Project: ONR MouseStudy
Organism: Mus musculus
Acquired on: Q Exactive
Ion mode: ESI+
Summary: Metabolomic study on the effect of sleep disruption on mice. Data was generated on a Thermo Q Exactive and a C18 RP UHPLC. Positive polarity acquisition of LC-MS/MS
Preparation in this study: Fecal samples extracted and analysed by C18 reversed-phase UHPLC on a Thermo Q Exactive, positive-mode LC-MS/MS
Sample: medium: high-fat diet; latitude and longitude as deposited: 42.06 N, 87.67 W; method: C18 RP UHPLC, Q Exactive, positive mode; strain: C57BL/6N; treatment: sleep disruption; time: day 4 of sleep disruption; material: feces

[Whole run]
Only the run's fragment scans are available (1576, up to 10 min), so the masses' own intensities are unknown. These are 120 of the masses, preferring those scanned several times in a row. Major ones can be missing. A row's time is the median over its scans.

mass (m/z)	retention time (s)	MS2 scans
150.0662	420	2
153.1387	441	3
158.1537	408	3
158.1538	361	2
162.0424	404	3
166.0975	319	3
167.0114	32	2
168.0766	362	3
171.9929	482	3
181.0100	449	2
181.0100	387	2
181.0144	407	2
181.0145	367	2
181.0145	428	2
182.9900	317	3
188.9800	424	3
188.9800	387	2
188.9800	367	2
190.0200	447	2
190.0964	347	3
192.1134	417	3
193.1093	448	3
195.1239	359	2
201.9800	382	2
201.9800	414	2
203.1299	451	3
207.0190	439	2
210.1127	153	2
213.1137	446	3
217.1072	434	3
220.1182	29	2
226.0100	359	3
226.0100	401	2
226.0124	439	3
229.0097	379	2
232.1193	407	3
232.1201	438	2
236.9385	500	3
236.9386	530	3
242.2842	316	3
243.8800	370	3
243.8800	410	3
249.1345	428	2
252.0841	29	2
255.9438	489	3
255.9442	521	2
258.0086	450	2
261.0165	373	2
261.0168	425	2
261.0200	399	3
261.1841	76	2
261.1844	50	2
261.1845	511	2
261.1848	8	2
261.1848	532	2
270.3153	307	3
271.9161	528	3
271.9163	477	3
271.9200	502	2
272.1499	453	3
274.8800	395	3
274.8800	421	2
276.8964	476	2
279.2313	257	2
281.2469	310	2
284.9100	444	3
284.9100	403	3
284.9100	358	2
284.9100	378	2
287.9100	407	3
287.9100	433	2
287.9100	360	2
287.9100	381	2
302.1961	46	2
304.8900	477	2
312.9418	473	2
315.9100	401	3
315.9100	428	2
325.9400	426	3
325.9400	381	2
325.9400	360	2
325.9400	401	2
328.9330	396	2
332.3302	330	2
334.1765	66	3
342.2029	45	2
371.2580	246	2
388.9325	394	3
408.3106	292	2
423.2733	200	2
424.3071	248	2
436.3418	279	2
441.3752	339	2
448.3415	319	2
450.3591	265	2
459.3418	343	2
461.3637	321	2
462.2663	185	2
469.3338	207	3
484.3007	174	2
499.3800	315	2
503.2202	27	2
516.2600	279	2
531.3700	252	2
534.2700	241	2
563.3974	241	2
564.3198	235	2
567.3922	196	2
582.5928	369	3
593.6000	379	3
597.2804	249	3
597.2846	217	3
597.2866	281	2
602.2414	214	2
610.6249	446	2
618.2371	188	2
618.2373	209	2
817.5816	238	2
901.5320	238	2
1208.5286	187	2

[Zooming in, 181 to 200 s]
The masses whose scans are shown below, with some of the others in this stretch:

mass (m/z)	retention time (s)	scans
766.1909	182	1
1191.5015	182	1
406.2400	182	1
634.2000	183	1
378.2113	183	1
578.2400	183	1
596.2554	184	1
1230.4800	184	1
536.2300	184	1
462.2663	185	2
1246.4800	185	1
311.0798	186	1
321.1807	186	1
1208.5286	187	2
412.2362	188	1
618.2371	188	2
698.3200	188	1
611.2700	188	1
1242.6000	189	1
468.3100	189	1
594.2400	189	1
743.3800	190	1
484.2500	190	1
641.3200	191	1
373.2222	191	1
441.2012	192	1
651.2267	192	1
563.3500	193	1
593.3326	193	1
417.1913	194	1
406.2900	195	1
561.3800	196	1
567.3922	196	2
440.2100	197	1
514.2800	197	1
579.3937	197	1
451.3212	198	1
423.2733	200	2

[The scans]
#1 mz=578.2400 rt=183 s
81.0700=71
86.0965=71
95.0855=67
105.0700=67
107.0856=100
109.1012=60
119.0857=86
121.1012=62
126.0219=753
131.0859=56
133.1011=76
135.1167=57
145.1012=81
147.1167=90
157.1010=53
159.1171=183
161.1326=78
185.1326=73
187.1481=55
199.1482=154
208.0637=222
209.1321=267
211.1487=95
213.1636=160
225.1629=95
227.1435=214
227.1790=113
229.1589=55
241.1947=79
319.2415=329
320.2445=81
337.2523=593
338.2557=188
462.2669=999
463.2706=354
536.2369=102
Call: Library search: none. Tentative formulas, best first: C29H40NO9S+ 0.14. Small ions: 161.1326 C12H17+, 159.1171 C12H15+, 157.1010 C12H13+, 147.1167 C11H15+, 145.1012 C11H13+, 135.1167 C10H15+, 133.1011 C10H13+, 131.0859 C10H11+, 121.1012 C9H13+, 119.0857 C9H11+, 109.1012 C8H13+, 107.0856 C8H11+, 105.0700 C8H9+, 95.0855 C7H11+, 86.0965 C5H12N+, 81.0700 C6H9+.

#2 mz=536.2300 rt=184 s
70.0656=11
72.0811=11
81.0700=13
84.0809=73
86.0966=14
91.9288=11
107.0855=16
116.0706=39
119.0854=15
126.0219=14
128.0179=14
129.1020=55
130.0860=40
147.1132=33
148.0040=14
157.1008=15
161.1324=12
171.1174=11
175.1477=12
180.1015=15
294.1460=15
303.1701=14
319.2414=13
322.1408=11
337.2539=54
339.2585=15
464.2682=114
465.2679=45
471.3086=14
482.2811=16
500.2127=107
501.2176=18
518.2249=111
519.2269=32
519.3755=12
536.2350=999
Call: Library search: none. No formula scored well. Small ions: 171.1174 C13H15+, 161.1324 C12H17+, 157.1008 C12H13+, 119.0854 C9H11+, 116.0706 C5H10NO2+, 107.0855 C8H11+, 86.0966 C5H12N+, 84.0809 C5H10N+, 81.0700 C6H9+, 72.0811 C4H10N+, 70.0656 C4H8N+.

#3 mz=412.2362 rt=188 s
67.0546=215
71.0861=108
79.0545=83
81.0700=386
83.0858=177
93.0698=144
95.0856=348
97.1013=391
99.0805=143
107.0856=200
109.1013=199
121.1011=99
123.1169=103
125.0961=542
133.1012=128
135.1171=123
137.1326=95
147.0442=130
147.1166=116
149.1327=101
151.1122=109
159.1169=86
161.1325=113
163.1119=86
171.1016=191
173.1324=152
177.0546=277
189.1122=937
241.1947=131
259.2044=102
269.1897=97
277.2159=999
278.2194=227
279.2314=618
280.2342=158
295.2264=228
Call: Tentative composition C18H38NO7S+.
Fragment ions:
- m/z 67.0546 C5H7+
- m/z 71.0861 C5H11+
- m/z 79.0545 C6H7+
- m/z 81.0700 C6H9+
- m/z 83.0858 C6H11+
- m/z 93.0698 C7H9+
- m/z 95.0856 C7H11+
- m/z 97.1013 C7H13+
- m/z 99.0805 C6H11O+
- m/z 107.0856 C8H11+
- m/z 109.1013 C8H13+
- m/z 121.1011 C9H13+
- m/z 123.1169 C9H15+
- m/z 125.0961 C8H13O+
- m/z 133.1012 C10H13+
- m/z 135.1171 C10H15+
- m/z 137.1326 C10H17+
- m/z 147.0442 C9H7O2+
- m/z 147.1166 C11H15+
- m/z 149.1327 C11H17+
- m/z 151.1122 C10H15O+
- m/z 159.1169 C12H15+
- m/z 161.1325 C12H17+
- m/z 163.1119 C11H15O+
- m/z 171.1016 C9H15O3+
- m/z 173.1324 C13H17+
- m/z 177.0546 C10H9O3+
- m/z 189.1122 C9H17O4+

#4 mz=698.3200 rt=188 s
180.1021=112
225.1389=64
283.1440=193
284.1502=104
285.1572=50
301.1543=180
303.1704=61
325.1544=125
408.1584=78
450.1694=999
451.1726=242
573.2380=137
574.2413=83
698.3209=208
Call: C35H48N5O8S+; most likely C35H47N5O8S as [M+H]+. No structure assigned. Likely class: Tetrapyrroles and derivatives.
Fragment ions:
- m/z 180.1021 C10H14NO2+
- m/z 303.1704 C17H23N2O3+
- m/z 408.1584 C19H26N3O5S+
- m/z 450.1694 C21H28N3O6S+
- m/z 573.2380 C28H37N4O7S+
- m/z 574.2413 C33H36NO8+
- m/z 698.3209 C35H48N5O8S+ (precursor)

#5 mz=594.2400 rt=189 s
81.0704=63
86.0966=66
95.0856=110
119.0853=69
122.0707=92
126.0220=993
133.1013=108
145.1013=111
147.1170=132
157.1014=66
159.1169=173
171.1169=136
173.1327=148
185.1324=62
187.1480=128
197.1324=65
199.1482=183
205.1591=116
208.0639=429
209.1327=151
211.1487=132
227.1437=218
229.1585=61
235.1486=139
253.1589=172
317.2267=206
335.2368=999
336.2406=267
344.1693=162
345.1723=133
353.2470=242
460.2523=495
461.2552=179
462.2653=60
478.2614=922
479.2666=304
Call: C26H44NO10S2+; most likely C26H43NO10S2 as [M+H]+. No structure assigned. Likely class: Steroids and steroid derivatives.
Fragment ions:
- m/z 81.0704 C6H9+
- m/z 86.0966 C5H12N+
- m/z 95.0856 C7H11+
- m/z 119.0853 C9H11+
- m/z 126.0220 C2H8NO3S+
- m/z 133.1013 C10H13+
- m/z 145.1013 C11H13+
- m/z 147.1170 C11H15+
- m/z 157.1014 C12H13+
- m/z 159.1169 C12H15+
- m/z 171.1169 C13H15+
- m/z 173.1327 C13H17+
- m/z 185.1324 C14H17+
- m/z 187.1480 C14H19+
- m/z 197.1324 C15H17+
- m/z 199.1482 C15H19+
- m/z 205.1591 C14H21O+
- m/z 208.0639 C7H14NO4S+
- m/z 209.1327 C16H17+
- m/z 211.1487 C16H19+
- m/z 227.1437 C16H19O+
- m/z 229.1585 C16H21O+
- m/z 235.1486 C18H19+
- m/z 253.1589 C18H21O+
- m/z 317.2267 C24H29+
- m/z 335.2368 C24H31O+
- m/z 344.1693 C16H26NO7+
- m/z 345.1723 C17H29O5S+
- m/z 353.2470 C24H33O2+
- m/z 460.2523 C22H38NO9+
Structure candidates for C26H43NO10S2 [M+H]+, most likely first:
- CC(CCC(=O)NCCS(=O)(=O)O)C1CCC2C3C(=O)CC4CC(OS(=O)(=O)O)CCC4(C)C3CC(O)C12C (in silico), p=0.14
- something else, p=0.86

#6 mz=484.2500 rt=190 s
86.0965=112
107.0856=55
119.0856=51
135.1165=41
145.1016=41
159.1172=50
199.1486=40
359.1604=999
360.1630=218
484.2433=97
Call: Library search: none. No formula scored well. Small ions: 119.0856 C9H11+, 107.0856 C8H11+, 86.0965 C5H12N+.

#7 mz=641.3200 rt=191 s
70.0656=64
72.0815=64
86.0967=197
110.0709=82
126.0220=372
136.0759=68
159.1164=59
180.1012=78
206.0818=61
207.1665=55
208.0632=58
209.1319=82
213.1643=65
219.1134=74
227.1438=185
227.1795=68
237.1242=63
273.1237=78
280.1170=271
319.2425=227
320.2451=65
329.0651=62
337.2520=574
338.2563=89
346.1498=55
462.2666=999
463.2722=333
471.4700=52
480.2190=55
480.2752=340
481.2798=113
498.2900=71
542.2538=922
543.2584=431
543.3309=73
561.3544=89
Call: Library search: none. No formula scored well. Small ions: 159.1164 C12H15+, 136.0759 C8H10NO+, 110.0709 C5H8N3+, 86.0967 C5H12N+, 72.0815 C4H10N+, 70.0656 C4H8N+.

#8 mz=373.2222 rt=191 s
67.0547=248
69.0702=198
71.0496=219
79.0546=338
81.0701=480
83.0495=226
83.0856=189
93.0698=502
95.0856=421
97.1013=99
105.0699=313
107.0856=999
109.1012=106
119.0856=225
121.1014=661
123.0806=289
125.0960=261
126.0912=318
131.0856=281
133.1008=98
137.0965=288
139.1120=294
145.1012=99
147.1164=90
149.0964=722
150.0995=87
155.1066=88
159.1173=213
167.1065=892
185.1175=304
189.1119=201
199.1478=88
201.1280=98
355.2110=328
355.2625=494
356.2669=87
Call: C19H33O7+; most likely C19H32O7 as [M+H]+. No structure assigned.
Fragment ions:
- m/z 67.0547 C5H7+
- m/z 69.0702 C5H9+
- m/z 71.0496 C4H7O+
- m/z 79.0546 C6H7+
- m/z 81.0701 C6H9+
- m/z 83.0495 C5H7O+
- m/z 83.0856 C6H11+
- m/z 93.0698 C7H9+
- m/z 95.0856 C7H11+
- m/z 97.1013 C7H13+
- m/z 105.0699 C8H9+
- m/z 107.0856 C8H11+
- m/z 109.1012 C8H13+
- m/z 119.0856 C9H11+
- m/z 121.1014 C9H13+
- m/z 123.0806 C8H11O+
- m/z 125.0960 C8H13O+
- m/z 131.0856 C10H11+
- m/z 133.1008 C10H13+
- m/z 137.0965 C9H13O+
- m/z 139.1120 C9H15O+
- m/z 145.1012 C11H13+
- m/z 147.1164 C11H15+
- m/z 149.0964 C10H13O+
- m/z 155.1066 C9H15O2+
- m/z 159.1173 C12H15+
- m/z 167.1065 C10H15O2+
- m/z 185.1175 C10H17O3+
- m/z 189.1119 C9H17O4+
- m/z 199.1478 C15H19+
- m/z 201.1280 C14H17O+
- m/z 355.2110 C19H31O6+ (H2O lost)

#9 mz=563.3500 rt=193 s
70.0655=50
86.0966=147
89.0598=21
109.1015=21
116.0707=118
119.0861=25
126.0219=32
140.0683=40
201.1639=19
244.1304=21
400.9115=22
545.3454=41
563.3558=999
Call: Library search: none. No formula scored well. Small ions: 119.0861 C9H11+, 116.0707 C5H10NO2+, 109.1015 C8H13+, 89.0598 C4H9O2+, 86.0966 C5H12N+, 70.0655 C4H8N+.

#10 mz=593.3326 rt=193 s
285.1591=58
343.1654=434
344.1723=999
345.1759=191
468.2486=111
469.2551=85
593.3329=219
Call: C33H45N4O6+; most likely C33H44N4O6 as [M+H]+. No structure assigned.
Fragment ions:
- m/z 285.1591 C17H21N2O2+
- m/z 343.1654 C19H23N2O4+
- m/z 344.1723 C19H24N2O4+•
- m/z 468.2486 C26H34N3O5+
- m/z 593.3329 C33H45N4O6+ (precursor)
Structure candidates for C33H44N4O6 [M+H]+, most likely first:
- CCC1=C(C)C(Cc2[nH]c(C=C3N=C(CC4NC(=O)C(C)C4CC)C(C)=C3CCC(=O)O)c(CCC(=O)O)c2C)NC1=O (in silico), p=0.16
- something else, p=0.84

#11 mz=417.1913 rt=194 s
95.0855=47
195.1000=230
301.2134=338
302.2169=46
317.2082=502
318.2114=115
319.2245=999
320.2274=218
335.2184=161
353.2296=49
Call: Tentative composition C18H34NaO7S+.
Fragment ions:
- m/z 95.0855 C7H11+
- m/z 195.1000 C9H16NaO3+
- m/z 319.2245 C18H32NaO3+ (H2O4S lost)
- m/z 335.2184 C18H32NaO4+ (H2O3S lost)
- m/z 353.2296 C18H34NaO5+ (O2S lost)
Structure candidates for C18H34O7S [M+Na]+, most likely first:
- 8-(3-octyloxiran-2-yl)-8-sulfooctaneperoxoic acid, CCCCCCCCC1OC1C(CCCCCCC(=O)OO)S(=O)(=O)O, p=0.08
- 9-(3-heptyloxiran-2-yl)-9-sulfononaneperoxoic acid, CCCCCCCC1OC1C(CCCCCCCC(=O)OO)S(=O)(=O)O, p=0.07
- 10-hydroxy-11-(3-pentyloxiran-2-yl)-9-sulfoundecanoic acid, CCCCCC1OC1CC(O)C(CCCCCCCC(=O)O)S(=O)(=O)O, p=0.06
- something else, p=0.79

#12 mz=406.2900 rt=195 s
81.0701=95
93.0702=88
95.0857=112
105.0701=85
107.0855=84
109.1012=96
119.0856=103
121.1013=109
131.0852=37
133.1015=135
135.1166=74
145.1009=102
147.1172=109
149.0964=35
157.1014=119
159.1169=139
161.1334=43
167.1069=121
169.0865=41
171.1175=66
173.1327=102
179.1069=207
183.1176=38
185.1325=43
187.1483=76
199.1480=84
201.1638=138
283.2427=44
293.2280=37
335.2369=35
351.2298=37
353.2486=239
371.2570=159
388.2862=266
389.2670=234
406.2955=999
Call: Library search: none. No formula scored well. Small ions: 173.1327 C13H17+, 171.1175 C13H15+, 161.1334 C12H17+, 159.1169 C12H15+, 157.1014 C12H13+, 149.0964 C10H13O+, 147.1172 C11H15+, 145.1009 C11H13+, 135.1166 C10H15+, 133.1015 C10H13+, 131.0852 C10H11+, 121.1013 C9H13+, 119.0856 C9H11+, 109.1012 C8H13+, 107.0855 C8H11+, 105.0701 C8H9+, 95.0857 C7H11+, 93.0702 C7H9+, 81.0701 C6H9+.

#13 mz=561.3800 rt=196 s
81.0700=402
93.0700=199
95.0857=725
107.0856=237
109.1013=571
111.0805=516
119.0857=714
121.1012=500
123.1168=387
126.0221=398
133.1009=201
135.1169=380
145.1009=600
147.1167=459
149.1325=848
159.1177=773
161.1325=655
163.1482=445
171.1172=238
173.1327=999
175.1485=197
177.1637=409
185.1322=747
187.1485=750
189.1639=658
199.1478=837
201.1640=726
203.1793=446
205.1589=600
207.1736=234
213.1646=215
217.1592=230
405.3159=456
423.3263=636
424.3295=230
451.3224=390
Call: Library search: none. No formula scored well. Small ions: 173.1327 C13H17+, 171.1172 C13H15+, 163.1482 C12H19+, 161.1325 C12H17+, 159.1177 C12H15+, 149.1325 C11H17+, 147.1167 C11H15+, 145.1009 C11H13+, 135.1169 C10H15+, 133.1009 C10H13+, 123.1168 C9H15+, 121.1012 C9H13+, 119.0857 C9H11+, 109.1013 C8H13+, 107.0856 C8H11+, 95.0857 C7H11+, 93.0700 C7H9+, 81.0700 C6H9+.

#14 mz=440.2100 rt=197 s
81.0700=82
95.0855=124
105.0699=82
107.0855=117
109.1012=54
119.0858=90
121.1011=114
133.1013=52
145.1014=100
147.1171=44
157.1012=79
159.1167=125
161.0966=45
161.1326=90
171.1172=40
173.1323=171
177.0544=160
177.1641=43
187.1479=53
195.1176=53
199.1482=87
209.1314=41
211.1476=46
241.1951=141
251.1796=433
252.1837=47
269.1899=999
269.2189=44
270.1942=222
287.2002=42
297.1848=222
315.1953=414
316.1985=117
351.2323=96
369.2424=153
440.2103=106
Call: Tentative composition C22H34NO6S+. A better scan would help confirm this.
Fragment ions:
- m/z 81.0700 C6H9+
- m/z 95.0855 C7H11+
- m/z 105.0699 C8H9+
- m/z 107.0855 C8H11+
- m/z 109.1012 C8H13+
- m/z 119.0858 C9H11+
- m/z 121.1011 C9H13+
- m/z 133.1013 C10H13+
- m/z 145.1014 C11H13+
- m/z 147.1171 C11H15+
- m/z 157.1012 C12H13+
- m/z 159.1167 C12H15+
- m/z 161.0966 C11H13O+
- m/z 161.1326 C12H17+
- m/z 171.1172 C13H15+
- m/z 173.1323 C13H17+
- m/z 177.0544 C10H9O3+
- m/z 177.1641 C13H21+
- m/z 187.1479 C14H19+
- m/z 195.1176 C15H15+
- m/z 199.1482 C15H19+
- m/z 209.1314 C16H17+
- m/z 211.1476 C16H19+
- m/z 241.1951 C18H25+
- m/z 251.1796 C19H23+
- m/z 269.1899 C19H25O+
- m/z 287.2002 C19H27O2+
- m/z 297.1848 C20H25O2+
- m/z 315.1953 C20H27O3+
- m/z 440.2103 C22H34NO6S+ (precursor)

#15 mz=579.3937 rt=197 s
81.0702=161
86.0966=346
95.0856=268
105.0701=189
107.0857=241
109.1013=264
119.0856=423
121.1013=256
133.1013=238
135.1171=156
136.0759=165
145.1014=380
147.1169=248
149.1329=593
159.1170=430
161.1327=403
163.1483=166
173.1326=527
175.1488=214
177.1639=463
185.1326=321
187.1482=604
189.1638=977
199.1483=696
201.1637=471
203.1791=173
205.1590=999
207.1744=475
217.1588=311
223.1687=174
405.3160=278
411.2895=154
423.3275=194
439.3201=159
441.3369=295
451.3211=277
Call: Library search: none. Tentative formulas, best first: C39H51N2O2+ 0.13. Small ions: 173.1326 C13H17+, 163.1483 C12H19+, 161.1327 C12H17+, 159.1170 C12H15+, 149.1329 C11H17+, 147.1169 C11H15+, 145.1014 C11H13+, 136.0759 C8H10NO+, 135.1171 C10H15+, 133.1013 C10H13+, 121.1013 C9H13+, 119.0856 C9H11+, 109.1013 C8H13+, 107.0857 C8H11+, 105.0701 C8H9+, 95.0856 C7H11+, 86.0966 C5H12N+, 81.0702 C6H9+.

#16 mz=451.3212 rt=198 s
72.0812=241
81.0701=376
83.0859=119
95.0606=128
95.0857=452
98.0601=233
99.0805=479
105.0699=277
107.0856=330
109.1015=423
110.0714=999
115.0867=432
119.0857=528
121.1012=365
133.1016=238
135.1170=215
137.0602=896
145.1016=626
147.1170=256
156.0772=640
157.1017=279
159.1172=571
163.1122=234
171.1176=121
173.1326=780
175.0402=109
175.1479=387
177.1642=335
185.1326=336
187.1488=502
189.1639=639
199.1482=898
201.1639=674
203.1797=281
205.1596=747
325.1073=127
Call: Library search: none. No formula scored well. Small ions: 173.1326 C13H17+, 171.1176 C13H15+, 163.1122 C11H15O+, 159.1172 C12H15+, 157.1017 C12H13+, 147.1170 C11H15+, 145.1016 C11H13+, 135.1170 C10H15+, 133.1016 C10H13+, 121.1012 C9H13+, 119.0857 C9H11+, 115.0867 C5H11N2O+, 109.1015 C8H13+, 107.0856 C8H11+, 105.0699 C8H9+, 98.0601 C5H8NO+, 95.0857 C7H11+, 95.0606 C5H7N2+, 83.0859 C6H11+, 81.0701 C6H9+, 72.0812 C4H10N+.

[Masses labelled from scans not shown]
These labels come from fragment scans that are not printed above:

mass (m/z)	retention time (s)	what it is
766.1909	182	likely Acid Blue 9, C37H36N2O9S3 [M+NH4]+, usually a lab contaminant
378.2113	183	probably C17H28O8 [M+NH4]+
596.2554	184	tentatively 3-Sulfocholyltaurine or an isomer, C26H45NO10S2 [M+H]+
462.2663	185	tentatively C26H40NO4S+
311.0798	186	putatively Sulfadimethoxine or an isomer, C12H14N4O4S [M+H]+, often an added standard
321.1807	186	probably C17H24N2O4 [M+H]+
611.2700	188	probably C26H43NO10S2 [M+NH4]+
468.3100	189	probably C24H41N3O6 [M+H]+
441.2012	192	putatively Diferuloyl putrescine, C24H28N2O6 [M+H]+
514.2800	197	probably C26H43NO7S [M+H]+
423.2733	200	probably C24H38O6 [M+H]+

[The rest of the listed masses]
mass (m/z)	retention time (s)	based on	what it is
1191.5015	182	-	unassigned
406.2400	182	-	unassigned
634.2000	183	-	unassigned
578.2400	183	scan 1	unassigned
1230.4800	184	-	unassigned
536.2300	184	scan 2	unassigned
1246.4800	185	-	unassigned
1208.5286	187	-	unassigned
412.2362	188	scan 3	tentatively C18H38NO7S+
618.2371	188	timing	probably [M+Na]+ of the molecule that gives 596.2554 (tentatively 3-Sulfocholyltaurine or an isomer)
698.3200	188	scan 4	probably C35H47N5O8S [M+H]+
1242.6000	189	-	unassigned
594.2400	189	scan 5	probably C26H43NO10S2 [M+H]+
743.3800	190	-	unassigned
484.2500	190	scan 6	unassigned
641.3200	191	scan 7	unassigned
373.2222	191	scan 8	probably C19H32O7 [M+H]+
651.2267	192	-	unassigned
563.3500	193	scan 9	unassigned
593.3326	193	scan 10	probably C33H44N4O6 [M+H]+
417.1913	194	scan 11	tentatively C18H34NaO7S+
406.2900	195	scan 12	unassigned
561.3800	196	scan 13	unassigned
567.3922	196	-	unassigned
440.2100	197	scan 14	tentatively C22H34NO6S+
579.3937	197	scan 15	unassigned
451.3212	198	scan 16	unassigned

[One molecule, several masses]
- At 184 s, 2 masses probably come from one molecule, tentatively 3-Sulfocholyltaurine or an isomer (C26H45NO10S2): 596.2554 [M+H]+ and 618.2371 [M+Na]+.